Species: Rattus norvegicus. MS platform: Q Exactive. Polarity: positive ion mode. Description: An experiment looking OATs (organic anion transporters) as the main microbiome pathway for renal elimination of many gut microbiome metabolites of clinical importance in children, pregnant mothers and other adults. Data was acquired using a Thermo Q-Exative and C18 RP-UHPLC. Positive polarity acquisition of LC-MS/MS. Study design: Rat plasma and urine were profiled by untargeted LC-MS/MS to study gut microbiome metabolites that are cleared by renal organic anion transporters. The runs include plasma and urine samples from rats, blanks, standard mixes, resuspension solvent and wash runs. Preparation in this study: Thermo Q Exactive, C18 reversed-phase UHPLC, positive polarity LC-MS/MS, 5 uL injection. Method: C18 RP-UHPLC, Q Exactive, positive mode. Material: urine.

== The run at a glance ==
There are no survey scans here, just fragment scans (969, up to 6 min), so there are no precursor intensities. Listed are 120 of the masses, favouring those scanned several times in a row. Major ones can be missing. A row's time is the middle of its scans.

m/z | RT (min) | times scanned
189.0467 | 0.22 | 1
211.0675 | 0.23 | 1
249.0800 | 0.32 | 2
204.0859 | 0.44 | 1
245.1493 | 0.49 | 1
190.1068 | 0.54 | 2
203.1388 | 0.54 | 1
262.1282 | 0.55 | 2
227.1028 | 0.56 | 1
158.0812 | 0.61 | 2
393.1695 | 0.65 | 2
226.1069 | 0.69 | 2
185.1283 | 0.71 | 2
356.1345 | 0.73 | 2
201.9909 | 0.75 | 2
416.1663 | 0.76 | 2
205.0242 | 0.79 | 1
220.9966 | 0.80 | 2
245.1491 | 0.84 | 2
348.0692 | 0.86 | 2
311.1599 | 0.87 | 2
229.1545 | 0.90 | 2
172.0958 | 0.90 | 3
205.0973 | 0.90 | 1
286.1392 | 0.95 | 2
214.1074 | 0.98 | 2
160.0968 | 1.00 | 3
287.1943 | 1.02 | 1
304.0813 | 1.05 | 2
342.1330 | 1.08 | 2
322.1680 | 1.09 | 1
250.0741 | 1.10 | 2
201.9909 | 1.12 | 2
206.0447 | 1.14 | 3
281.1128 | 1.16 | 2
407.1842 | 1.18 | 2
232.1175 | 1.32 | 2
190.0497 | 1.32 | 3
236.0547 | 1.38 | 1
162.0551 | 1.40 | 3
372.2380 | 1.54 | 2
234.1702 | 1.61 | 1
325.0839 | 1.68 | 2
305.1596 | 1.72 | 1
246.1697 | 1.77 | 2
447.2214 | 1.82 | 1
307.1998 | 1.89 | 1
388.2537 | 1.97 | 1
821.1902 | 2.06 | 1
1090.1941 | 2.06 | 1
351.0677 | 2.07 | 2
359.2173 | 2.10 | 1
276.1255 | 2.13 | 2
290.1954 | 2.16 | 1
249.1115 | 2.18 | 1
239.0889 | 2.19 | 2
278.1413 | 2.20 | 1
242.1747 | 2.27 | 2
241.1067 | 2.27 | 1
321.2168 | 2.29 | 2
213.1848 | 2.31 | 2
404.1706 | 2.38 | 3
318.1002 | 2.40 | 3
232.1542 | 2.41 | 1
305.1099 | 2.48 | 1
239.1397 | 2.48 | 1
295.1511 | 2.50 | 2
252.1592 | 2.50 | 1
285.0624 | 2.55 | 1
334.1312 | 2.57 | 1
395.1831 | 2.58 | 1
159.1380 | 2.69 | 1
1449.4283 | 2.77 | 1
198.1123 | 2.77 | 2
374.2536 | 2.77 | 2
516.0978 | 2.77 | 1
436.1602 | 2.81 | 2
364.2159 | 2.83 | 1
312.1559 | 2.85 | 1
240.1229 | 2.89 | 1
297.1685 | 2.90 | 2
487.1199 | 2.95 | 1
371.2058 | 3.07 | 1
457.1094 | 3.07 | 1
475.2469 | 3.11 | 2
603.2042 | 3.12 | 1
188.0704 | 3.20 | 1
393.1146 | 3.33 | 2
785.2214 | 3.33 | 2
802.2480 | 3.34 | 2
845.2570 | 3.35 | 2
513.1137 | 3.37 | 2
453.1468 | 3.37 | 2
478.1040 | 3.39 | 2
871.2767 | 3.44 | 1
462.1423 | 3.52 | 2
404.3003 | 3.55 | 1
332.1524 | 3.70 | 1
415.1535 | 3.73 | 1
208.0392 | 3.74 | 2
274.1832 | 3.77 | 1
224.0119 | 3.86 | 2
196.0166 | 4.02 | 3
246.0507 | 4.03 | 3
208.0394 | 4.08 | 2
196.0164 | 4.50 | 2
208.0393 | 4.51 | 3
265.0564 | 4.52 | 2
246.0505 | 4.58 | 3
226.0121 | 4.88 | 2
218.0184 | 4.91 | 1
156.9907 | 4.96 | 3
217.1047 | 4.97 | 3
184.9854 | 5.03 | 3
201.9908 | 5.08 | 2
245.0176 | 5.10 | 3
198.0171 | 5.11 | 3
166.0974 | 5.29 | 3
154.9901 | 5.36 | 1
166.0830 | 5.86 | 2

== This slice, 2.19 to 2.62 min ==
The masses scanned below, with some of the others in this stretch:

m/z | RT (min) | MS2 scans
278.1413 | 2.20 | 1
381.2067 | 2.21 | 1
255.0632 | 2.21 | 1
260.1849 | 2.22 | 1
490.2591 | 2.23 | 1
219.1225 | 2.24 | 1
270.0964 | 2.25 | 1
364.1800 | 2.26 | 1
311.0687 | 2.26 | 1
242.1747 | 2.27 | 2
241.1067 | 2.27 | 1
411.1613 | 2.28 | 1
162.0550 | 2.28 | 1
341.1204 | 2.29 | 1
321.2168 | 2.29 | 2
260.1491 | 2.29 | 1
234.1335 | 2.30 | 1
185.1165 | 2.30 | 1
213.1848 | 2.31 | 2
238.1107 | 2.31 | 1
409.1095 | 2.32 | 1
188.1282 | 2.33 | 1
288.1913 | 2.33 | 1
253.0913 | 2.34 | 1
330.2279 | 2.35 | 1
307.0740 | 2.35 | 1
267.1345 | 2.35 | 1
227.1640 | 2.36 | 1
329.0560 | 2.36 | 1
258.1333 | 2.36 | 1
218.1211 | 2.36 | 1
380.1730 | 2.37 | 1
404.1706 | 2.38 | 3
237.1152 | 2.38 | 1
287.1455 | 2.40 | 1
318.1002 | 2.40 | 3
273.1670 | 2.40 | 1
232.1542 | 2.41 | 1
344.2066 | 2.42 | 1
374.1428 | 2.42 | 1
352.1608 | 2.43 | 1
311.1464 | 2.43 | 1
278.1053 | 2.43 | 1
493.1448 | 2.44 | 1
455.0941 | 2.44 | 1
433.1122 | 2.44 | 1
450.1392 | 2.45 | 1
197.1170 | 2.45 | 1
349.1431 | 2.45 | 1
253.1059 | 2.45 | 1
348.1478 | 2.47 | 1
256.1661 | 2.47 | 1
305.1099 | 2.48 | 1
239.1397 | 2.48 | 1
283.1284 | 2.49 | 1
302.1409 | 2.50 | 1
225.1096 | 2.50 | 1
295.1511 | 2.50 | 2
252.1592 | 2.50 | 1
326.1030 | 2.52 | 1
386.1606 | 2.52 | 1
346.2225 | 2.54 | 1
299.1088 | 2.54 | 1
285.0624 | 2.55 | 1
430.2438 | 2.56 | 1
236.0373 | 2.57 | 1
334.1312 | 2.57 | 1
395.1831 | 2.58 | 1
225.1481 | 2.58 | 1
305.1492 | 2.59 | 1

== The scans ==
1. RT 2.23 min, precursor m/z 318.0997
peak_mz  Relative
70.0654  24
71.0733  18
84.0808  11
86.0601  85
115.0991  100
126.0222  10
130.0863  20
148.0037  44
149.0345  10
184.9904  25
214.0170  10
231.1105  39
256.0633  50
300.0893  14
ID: Best ion formula, uncertain: C13H20NO6S+. A better scan would help confirm this. Estimated probability 0.70.
Peak assignments: 70.0654 C4H8N+; 84.0808 C5H10N+; 86.0601 C4H8NO+; 126.0222 C2H8NO3S+ loss of C11H12O3; 130.0863 C6H12NO2+ loss of C7H8O4S; 184.9904 C7H5O4S+ loss of C6H15NO2; 214.0170 C8H8NO4S+ loss of C5H12O2; 256.0633 C11H14NO4S+ loss of C2H6O2; 300.0893 C13H18NO5S+ loss of H2O

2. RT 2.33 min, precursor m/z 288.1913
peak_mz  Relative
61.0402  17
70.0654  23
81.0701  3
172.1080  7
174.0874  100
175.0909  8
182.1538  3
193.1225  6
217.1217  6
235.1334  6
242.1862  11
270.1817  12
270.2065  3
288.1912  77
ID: Best ion formula, uncertain: C13H26N3O4+. Estimated probability 0.60.
Peak assignments: 70.0654 C4H8N+; 172.1080 C7H14N3O2+ loss of C6H12O2; 174.0874 C6H12N3O3+ loss of C7H14O; 193.1225 C12H17O2+; 242.1862 C12H24N3O2+ loss of CH2O2; 270.1817 C13H24N3O3+ loss of H2O; 288.1912 precursor

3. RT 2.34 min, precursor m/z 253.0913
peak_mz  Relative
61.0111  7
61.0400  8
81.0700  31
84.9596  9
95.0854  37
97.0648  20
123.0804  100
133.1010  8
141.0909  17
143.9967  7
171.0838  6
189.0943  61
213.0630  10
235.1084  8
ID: Fragments with one fitting formula: 81.0700 C6H9+. No confident formula. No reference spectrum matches.

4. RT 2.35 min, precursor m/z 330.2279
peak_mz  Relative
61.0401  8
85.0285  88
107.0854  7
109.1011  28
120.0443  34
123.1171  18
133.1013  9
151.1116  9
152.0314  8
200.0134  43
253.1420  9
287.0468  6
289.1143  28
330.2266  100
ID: [M+H]+ of CAR 10:1;O, C17H31NO5 (rule-based lipid annotation).
Peak assignments: 85.0285 C4H5O2+; 107.0854 C8H11+; 109.1011 C8H13+; 120.0443 C7H6NO+; 123.1171 C9H15+; 133.1013 C10H13+; 151.1116 C10H15O+ loss of C7H17NO4; 253.1420 C14H21O4+; 330.2266 precursor

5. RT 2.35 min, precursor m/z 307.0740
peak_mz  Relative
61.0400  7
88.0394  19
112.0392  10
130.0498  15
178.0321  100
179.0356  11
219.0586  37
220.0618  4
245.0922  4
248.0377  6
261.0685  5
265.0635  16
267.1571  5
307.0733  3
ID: Ion C14H15N2O4S+, likely [M+H]+ of C14H14N2O4S; structure open. Estimated probability 0.93.
Peak assignments: 88.0394 C3H6NO2+; 112.0392 C5H6NO2+ loss of C9H9NO2S; 130.0498 C5H8NO3+ loss of C9H7NOS; 178.0321 C9H8NOS+ loss of C5H7NO3; 219.0586 C11H11N2OS+ loss of C3H4O3; 248.0377 C12H10NO3S+ loss of C2H5NO; 261.0685 C13H13N2O2S+ loss of CH2O2; 265.0635 C12H13N2O3S+ loss of C2H2O; 307.0733 precursor

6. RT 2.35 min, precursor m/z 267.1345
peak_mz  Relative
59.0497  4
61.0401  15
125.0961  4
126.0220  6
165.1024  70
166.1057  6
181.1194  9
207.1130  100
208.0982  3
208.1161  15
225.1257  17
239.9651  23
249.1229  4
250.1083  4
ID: Ion C13H19N2O4+, likely [M+H]+ of C13H18N2O4; structure open. Estimated probability 0.86.
Peak assignments: 59.0497 C3H7O+; 165.1024 C9H13N2O+ loss of C4H6O3; 207.1130 C11H15N2O2+ loss of C2H4O2; 250.1083 C13H16NO4+ loss of NH3

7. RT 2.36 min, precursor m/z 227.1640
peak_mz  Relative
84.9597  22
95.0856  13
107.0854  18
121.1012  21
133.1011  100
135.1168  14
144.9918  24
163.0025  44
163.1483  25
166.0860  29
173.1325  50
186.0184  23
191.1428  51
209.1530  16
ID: Ion C13H23O3+, likely [M+H]+ of C13H22O3; structure open. Estimated probability 0.98.
Peak assignments: 95.0856 C7H11+ loss of C6H12O3; 107.0854 C8H11+ loss of C5H12O3; 121.1012 C9H13+ loss of C4H10O3; 133.1011 C10H13+; 135.1168 C10H15+ loss of C3H8O3; 163.1483 C12H19+ loss of CH2O2 + H2O; 173.1325 C13H17+ loss of 3 H2O; 191.1428 C13H19O+ loss of 2 H2O; 209.1530 C13H21O2+ loss of H2O

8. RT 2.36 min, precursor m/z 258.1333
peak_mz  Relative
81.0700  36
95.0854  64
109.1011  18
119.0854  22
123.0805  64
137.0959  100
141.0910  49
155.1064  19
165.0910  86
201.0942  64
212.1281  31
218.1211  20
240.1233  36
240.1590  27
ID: Ion C12H20NO5+, likely [M+H]+ of C12H19NO5; structure open. Estimated probability 0.92.
Structure candidates for C12H19NO5 [M+H]+, most likely first: 13% O=C(O)CNC(=O)CC1(CC(=O)O)CCCCC1 (in silico); 87% other
Peak assignments: 81.0700 C6H9+ loss of C6H11NO5; 95.0854 C7H11+ loss of C5H9NO5; 109.1011 C8H13+ loss of C4H7NO5; 119.0854 C9H11+ loss of C3H9NO5; 123.0805 C8H11O+ loss of C4H9NO4; 137.0959 C9H13O+ loss of C3H7NO4; 141.0910 C8H13O2+ loss of C4H7NO3; 155.1064 C9H15O2+ loss of C3H5NO3; 165.0910 C10H13O2+ loss of C2H7NO3; 212.1281 C11H18NO3+ loss of CH2O2; 240.1233 C12H18NO4+ loss of H2O

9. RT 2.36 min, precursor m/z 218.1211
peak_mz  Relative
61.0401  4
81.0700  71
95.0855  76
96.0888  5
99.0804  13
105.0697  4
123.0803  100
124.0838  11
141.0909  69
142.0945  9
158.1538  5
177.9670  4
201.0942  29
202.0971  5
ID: Best ion formula, uncertain: C10H20NO2S+. Estimated probability 0.68.
Peak assignments: 81.0700 C6H9+ loss of C4H11NO2S; 95.0855 C7H11+ loss of C3H9NO2S; 99.0804 C6H11O+ loss of C4H9NOS; 105.0697 C8H9+; 123.0803 C8H11O+; 141.0909 C8H13O2+ loss of C2H7NS; 158.1538 C9H20NO+ loss of COS; 201.0942 C10H17O2S+ loss of NH3

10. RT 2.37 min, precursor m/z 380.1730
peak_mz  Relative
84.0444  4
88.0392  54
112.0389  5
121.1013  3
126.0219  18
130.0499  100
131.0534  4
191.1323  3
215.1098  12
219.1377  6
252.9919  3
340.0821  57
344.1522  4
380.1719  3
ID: Fragments with one fitting formula: 130.0499 C5H8NO3+, 88.0392 C3H6NO2+. No confident formula. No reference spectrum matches.

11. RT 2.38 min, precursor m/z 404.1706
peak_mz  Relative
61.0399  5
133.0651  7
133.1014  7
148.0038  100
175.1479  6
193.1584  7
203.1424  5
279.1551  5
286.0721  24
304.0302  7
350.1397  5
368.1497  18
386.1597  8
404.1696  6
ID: Neutral losses: 2 H2O to 368.1497. Fragments with one fitting formula: 133.1014 C10H13+. No confident formula. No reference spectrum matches.

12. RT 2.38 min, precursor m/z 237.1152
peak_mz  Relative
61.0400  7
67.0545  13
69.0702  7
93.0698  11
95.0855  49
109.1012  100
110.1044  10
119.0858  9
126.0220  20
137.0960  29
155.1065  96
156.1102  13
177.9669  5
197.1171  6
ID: Ion C10H21O4S+, likely [M+H]+ of C10H20O4S; structure open. Estimated probability 0.92.
Structure candidates for C10H20O4S [M+H]+, most likely first: 7% C[S+]([O-])CCCCCCC(O)CC(=O)O (in silico); 4% C[S+]([O-])CCCCCC(O)CCC(=O)O (in silico); 89% other
Peak assignments: 67.0545 C5H7+; 69.0702 C5H9+ loss of C5H12O4S; 93.0698 C7H9+; 95.0855 C7H11+; 109.1012 C8H13+; 119.0858 C9H11+; 137.0960 C9H13O+; 155.1065 C9H15O2+

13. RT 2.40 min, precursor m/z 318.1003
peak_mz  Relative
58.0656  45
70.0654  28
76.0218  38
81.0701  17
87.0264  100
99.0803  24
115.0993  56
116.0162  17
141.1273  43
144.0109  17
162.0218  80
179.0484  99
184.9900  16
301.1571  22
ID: Ion C13H20NO6S+, likely [M+H]+ of C13H19NO6S; structure open. Estimated probability 0.92. Likely class: Benzene and substituted derivatives. A better scan would help confirm this.
Structure candidates for C13H19NO6S [M+H]+, most likely first: 11% CCCN(CC(O)CO)S(=O)(=O)c1ccc(C(=O)O)cc1 (in silico); 89% other
Peak assignments: 58.0656 C3H8N+; 70.0654 C4H8N+; 76.0218 C2H6NS+; 81.0701 C6H9+; 87.0264 C4H7S+; 99.0803 C6H11O+; 116.0162 C4H6NOS+; 141.1273 C9H17O+ loss of C4H3NO5S; 144.0109 C5H6NO2S+ loss of C8H14O4; 162.0218 C5H8NO3S+ loss of C8H12O3; 184.9900 C7H5O4S+ loss of C6H15NO2

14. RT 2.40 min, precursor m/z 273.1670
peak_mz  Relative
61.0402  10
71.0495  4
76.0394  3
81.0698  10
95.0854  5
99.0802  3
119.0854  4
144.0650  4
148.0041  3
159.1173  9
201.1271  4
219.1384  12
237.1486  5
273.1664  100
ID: Fragments with one fitting formula: 159.1173 C12H15+, 119.0854 C9H11+, 95.0854 C7H11+, 81.0698 C6H9+, 71.0495 C4H7O+. No confident formula. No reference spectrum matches.

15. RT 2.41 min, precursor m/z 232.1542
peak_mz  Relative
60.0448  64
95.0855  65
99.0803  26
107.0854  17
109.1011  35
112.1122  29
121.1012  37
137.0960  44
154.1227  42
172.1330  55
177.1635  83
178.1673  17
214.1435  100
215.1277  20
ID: Composition C11H22NO4+; not identified further. Estimated probability 1.00.
Peak assignments: 60.0448 C2H6NO+ loss of C9H16O3; 95.0855 C7H11+ loss of C4H11NO4; 99.0803 C6H11O+ loss of C5H11NO3; 107.0854 C8H11+; 109.1011 C8H13+ loss of C3H9NO4; 112.1122 C7H14N+ loss of C4H8O4; 121.1012 C9H13+; 137.0960 C9H13O+; 154.1227 C9H16NO+ loss of C2H6O3; 172.1330 C9H18NO2+ loss of C2H4O2; 214.1435 C11H20NO3+ loss of H2O; 215.1277 C11H19O4+ loss of NH3

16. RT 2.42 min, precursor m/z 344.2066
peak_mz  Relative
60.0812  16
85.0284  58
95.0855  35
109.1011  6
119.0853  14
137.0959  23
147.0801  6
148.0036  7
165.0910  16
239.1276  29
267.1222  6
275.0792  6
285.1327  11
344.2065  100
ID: Fragments are those of a acylcarnitine. Mass fits CAR 10:2;O2, C17H29NO6, as [M+H]+. Only the carbons, unsaturation and extra oxygens of the chain are known.
Peak assignments: 60.0812 C3H10N+; 85.0284 C4H5O2+; 95.0855 C7H11+; 109.1011 C8H13+; 119.0853 C9H11+; 137.0959 C9H13O+; 147.0801 C10H11O+; 165.0910 C10H13O2+ loss of C7H17NO4; 239.1276 C13H19O4+ loss of C4H11NO2; 267.1222 C14H19O5+; 285.1327 C14H21O6+ loss of C3H9N; 344.2065 precursor

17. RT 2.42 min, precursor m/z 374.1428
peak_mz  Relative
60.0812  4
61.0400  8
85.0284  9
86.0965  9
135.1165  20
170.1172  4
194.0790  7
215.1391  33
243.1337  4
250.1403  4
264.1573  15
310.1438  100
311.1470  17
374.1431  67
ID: Fragments with one fitting formula: 135.1165 C10H15+, 86.0965 C5H12N+, 85.0284 C4H5O2+. No confident formula. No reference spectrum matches.

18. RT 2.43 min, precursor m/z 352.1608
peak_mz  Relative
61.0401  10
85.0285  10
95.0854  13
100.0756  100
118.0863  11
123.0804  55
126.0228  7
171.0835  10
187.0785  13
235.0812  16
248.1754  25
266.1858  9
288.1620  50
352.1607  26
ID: Best ion formula, uncertain: C14H26NO9+. Estimated probability 0.51.
Peak assignments: 85.0285 C4H5O2+; 95.0854 C7H11+; 100.0756 C5H10NO+; 118.0863 C5H12NO2+; 123.0804 C8H11O+; 235.0812 C9H15O7+ loss of C5H11NO2; 352.1607 precursor

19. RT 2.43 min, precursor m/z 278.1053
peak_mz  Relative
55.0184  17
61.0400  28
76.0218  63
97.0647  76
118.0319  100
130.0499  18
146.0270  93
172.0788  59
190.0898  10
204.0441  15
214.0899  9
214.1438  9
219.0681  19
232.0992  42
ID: Ion C11H20NO5S+, likely [M+H]+ of C11H19NO5S; structure open. Estimated probability 0.97.
Structure candidates for C11H19NO5S [M+H]+, most likely first: 12% 6-(2-acetamido-2-carboxyethyl)sulfanylhexanoic acid, CC(=O)NC(CSCCCCCC(=O)O)C(=O)O; 12% CCCC(CC(=O)O)SCC(NC(C)=O)C(=O)O (in silico); 76% other
Peak assignments: 55.0184 C3H3O+; 76.0218 C2H6NS+; 97.0647 C6H9O+ loss of C5H11NO4S; 118.0319 C4H8NOS+ loss of C7H12O4; 130.0499 C5H8NO3+ loss of C6H12O2S; 146.0270 C5H8NO2S+ loss of C6H12O3; 172.0788 C8H14NOS+ loss of C3H6O4; 190.0898 C8H16NO2S+ loss of C3H4O3; 214.0899 C10H16NO2S+ loss of CH2O2 + H2O; 214.1438 C11H20NO3+ loss of O2S; 219.0681 C9H15O4S+ loss of C2H5NO; 232.0992 C10H18NO3S+ loss of CH2O2

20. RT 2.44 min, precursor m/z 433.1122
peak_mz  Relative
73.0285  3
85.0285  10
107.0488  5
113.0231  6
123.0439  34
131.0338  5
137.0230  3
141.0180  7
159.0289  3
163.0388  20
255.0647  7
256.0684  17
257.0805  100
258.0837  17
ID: Composition C21H21O10+; not identified further. Estimated probability 1.00.
Peak assignments: 85.0285 C4H5O2+; 107.0488 C7H7O+; 113.0231 C5H5O3+; 123.0439 C7H7O2+; 131.0338 C5H7O4+; 141.0180 C6H5O4+; 163.0388 C9H7O3+; 255.0647 C15H11O4+ loss of C6H10O6; 257.0805 C15H13O4+ loss of C6H8O6

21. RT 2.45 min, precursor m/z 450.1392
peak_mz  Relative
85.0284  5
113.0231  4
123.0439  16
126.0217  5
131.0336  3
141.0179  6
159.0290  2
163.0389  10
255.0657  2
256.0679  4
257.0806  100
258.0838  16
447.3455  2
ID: Ion C21H24NO10+, likely [M+NH4]+ of C21H20O10; structure open. Estimated probability 0.98.
Structure candidates for C21H20O10 [M+NH4]+, most likely first: 18% O=C1c2ccc(O)cc2OCC1c1ccc(OC2OC(C(=O)O)C(O)C(O)C2O)cc1 (in silico); 11% Dihydrodaidzein 7-O-glucuronide, O=C1c2ccc(OC3OC(C(=O)O)C(O)C(O)C3O)cc2OCC1c1ccc(O)cc1; 71% other
Peak assignments: 85.0284 C4H5O2+; 123.0439 C7H7O2+; 141.0179 C6H5O4+; 163.0389 C9H7O3+; 257.0806 C15H13O4+ loss of C6H11NO6

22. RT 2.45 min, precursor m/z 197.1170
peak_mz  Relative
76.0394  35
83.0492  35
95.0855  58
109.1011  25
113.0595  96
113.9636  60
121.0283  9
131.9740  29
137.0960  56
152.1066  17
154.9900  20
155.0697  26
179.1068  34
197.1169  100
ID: Ion C11H17O3+, likely [M+H]+ of C11H16O3; structure open. Estimated probability 0.83.
Peak assignments: 83.0492 C5H7O+ loss of C6H10O2; 95.0855 C7H11+ loss of C4H6O3; 109.1011 C8H13+ loss of C3H4O3; 113.0595 C6H9O2+ loss of C5H8O; 137.0960 C9H13O+ loss of C2H4O2; 155.0697 C8H11O3+ loss of C3H6; 179.1068 C11H15O2+ loss of H2O; 197.1169 precursor

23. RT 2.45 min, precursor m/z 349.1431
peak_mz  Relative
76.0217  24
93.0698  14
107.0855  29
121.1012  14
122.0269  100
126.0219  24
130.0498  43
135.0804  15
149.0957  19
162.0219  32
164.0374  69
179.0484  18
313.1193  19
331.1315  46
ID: Ion C14H25N2O6S+, likely [M+H]+ of C14H24N2O6S; structure open. Estimated probability 0.80.
Peak assignments: 76.0217 C2H6NS+; 93.0698 C7H9+; 107.0855 C8H11+; 121.1012 C9H13+; 122.0269 C3H8NO2S+; 126.0219 C2H8NO3S+; 130.0498 C5H8NO3+; 135.0804 C9H11O+; 149.0957 C10H13O+; 162.0219 C5H8NO3S+ loss of C9H17NO3; 164.0374 C5H10NO3S+ loss of C9H15NO3; 331.1315 C14H23N2O5S+ loss of H2O

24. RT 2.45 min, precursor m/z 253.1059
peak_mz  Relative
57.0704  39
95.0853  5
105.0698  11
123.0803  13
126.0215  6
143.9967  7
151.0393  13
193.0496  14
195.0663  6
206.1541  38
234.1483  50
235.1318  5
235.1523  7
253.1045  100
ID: Fragments with one fitting formula: 105.0698 C8H9+, 95.0853 C7H11+, 57.0704 C4H9+. No confident formula. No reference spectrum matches.

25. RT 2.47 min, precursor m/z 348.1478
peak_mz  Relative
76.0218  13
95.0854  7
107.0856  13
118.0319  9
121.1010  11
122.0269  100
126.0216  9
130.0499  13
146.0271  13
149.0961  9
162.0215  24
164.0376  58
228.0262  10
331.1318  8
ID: Best ion formula, uncertain: C15H26NO6S+. Estimated probability 0.63.
Peak assignments: 76.0218 C2H6NS+; 95.0854 C7H11+; 107.0856 C8H11+; 118.0319 C4H8NOS+; 121.1010 C9H13+; 122.0269 C3H8NO2S+; 126.0216 C2H8NO3S+; 130.0499 C5H8NO3+; 146.0271 C5H8NO2S+; 149.0961 C10H13O+ loss of C5H13NO5S; 162.0215 C5H8NO3S+ loss of C10H18O3; 164.0376 C5H10NO3S+ loss of C10H16O3

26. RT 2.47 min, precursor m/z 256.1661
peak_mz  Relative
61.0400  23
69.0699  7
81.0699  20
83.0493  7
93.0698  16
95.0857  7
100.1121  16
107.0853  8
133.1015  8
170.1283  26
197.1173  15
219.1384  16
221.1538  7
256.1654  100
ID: Fragments with one fitting formula: 170.1283 C8H16N3O+, 133.1015 C10H13+, 107.0853 C8H11+, 100.1121 C6H14N+, 95.0857 C7H11+, 93.0698 C7H9+, 83.0493 C5H7O+, 81.0699 C6H9+, 69.0699 C5H9+. No confident formula. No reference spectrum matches.

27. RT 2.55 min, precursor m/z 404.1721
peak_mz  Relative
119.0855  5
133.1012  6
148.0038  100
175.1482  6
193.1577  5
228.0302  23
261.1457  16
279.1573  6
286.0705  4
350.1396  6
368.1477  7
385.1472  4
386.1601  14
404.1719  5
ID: Best ion formula, uncertain: C16H31NNaO7S+. Another ion of the same compound would help confirm this. Estimated probability 0.57.
Peak assignments: 119.0855 C9H11+; 133.1012 C10H13+; 175.1482 C13H19+; 193.1577 C13H21O+; 228.0302 C7H11NNaO4S+ loss of C9H20O3; 279.1573 C14H24NaO4+ loss of C2H7NO3S; 286.0705 C10H17NNaO5S+ loss of C6H14O2; 386.1601 C16H29NNaO6S+ loss of H2O; 404.1719 precursor

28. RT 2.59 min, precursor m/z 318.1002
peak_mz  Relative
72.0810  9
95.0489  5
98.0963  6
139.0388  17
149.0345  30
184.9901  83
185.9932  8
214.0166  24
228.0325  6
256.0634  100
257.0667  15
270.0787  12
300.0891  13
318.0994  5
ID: Ion C13H20NO6S+, likely [M+H]+ of C13H19NO6S; structure open. Estimated probability 1.00.
Structure candidates for C13H19NO6S [M+H]+, most likely first: 12% CCCN(CC(O)CO)S(=O)(=O)c1ccc(C(=O)O)cc1 (in silico); 88% other
Peak assignments: 72.0810 C4H10N+; 95.0489 C6H7O+; 98.0963 C6H12N+; 139.0388 C7H7O3+ loss of C6H13NO3S; 184.9901 C7H5O4S+ loss of C6H15NO2; 214.0166 C8H8NO4S+ loss of C5H12O2; 228.0325 C9H10NO4S+ loss of C4H10O2; 256.0634 C11H14NO4S+ loss of C2H6O2; 270.0787 C12H16NO4S+ loss of CH4O2; 300.0891 C13H18NO5S+ loss of H2O; 318.0994 precursor

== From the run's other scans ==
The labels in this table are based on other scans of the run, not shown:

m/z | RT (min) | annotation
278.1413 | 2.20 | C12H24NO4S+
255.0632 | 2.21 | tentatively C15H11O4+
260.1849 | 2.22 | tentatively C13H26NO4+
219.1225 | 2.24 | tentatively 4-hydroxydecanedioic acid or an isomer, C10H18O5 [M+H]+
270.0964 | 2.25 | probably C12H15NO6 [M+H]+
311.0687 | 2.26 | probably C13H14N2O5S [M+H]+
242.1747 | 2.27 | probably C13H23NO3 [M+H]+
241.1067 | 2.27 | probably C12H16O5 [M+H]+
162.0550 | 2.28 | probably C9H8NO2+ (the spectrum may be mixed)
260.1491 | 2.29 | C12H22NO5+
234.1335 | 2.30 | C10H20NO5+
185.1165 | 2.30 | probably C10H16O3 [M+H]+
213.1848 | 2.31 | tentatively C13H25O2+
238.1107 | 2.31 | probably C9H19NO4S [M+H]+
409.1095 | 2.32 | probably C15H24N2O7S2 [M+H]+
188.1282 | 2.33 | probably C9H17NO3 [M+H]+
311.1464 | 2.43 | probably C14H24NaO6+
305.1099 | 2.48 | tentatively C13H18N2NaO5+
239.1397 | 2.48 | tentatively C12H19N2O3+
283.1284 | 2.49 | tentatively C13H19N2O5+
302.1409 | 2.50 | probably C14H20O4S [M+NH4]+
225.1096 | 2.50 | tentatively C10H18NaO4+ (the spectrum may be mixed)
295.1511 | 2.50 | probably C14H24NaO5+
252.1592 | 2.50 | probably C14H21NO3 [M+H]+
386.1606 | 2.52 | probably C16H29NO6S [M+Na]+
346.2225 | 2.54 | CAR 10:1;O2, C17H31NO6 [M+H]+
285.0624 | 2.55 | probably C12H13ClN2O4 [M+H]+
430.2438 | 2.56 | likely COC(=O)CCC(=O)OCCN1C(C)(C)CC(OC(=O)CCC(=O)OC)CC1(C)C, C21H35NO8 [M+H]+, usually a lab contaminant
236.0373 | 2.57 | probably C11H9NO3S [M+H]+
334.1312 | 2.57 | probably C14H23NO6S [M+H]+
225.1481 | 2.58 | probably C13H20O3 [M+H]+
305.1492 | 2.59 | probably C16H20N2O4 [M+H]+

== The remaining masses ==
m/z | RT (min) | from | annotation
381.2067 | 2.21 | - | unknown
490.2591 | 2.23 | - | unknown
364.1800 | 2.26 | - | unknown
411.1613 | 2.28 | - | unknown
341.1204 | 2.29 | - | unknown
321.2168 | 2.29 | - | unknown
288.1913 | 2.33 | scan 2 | tentatively C13H26N3O4+
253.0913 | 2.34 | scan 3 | unknown
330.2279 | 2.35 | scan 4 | CAR 10:1;O, C17H31NO5 [M+H]+
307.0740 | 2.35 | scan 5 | probably C14H14N2O4S [M+H]+
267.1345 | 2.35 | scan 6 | probably C13H18N2O4 [M+H]+
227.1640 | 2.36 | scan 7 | probably C13H22O3 [M+H]+
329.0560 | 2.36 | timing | probably [M+Na]+ of the molecule that gives 307.0740 (C14H14N2O4S)
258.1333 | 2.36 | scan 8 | probably C12H19NO5 [M+H]+
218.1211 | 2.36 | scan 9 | tentatively C10H20NO2S+
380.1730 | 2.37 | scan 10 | unknown
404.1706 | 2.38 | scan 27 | tentatively C16H31NNaO7S+
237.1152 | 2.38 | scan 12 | probably C10H20O4S [M+H]+
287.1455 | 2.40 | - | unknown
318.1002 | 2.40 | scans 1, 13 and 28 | probably C13H19NO6S [M+H]+
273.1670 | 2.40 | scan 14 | unknown
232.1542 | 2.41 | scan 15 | C11H22NO4+
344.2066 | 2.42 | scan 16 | CAR 10:2;O2, C17H29NO6 [M+H]+
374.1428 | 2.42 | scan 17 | unknown
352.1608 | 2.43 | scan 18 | tentatively C14H26NO9+
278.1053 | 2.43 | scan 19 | probably C11H19NO5S [M+H]+
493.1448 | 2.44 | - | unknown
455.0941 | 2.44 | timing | probably [M+Na]+ of the molecule that gives 450.1392 (C21H20O10)
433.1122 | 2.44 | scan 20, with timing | probably [M+H]+ of the molecule that gives 450.1392 (C21H20O10)
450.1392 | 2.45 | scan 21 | probably C21H20O10 [M+NH4]+
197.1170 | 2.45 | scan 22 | probably C11H16O3 [M+H]+
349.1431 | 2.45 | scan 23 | probably C14H24N2O6S [M+H]+
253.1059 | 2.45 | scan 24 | unknown
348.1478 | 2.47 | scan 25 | tentatively C15H26NO6S+
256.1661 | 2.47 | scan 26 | unknown
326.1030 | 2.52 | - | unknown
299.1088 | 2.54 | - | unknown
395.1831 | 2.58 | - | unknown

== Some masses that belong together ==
- At 2.35 min, 2 masses probably come from one molecule, C14H14N2O4S: 307.0740 [M+H]+ and 329.0560 [M+Na]+.
- At 2.45 min, 3 masses probably come from one molecule, C21H20O10: 450.1392 [M+NH4]+, 433.1122 [M+H]+ and 455.0941 [M+Na]+.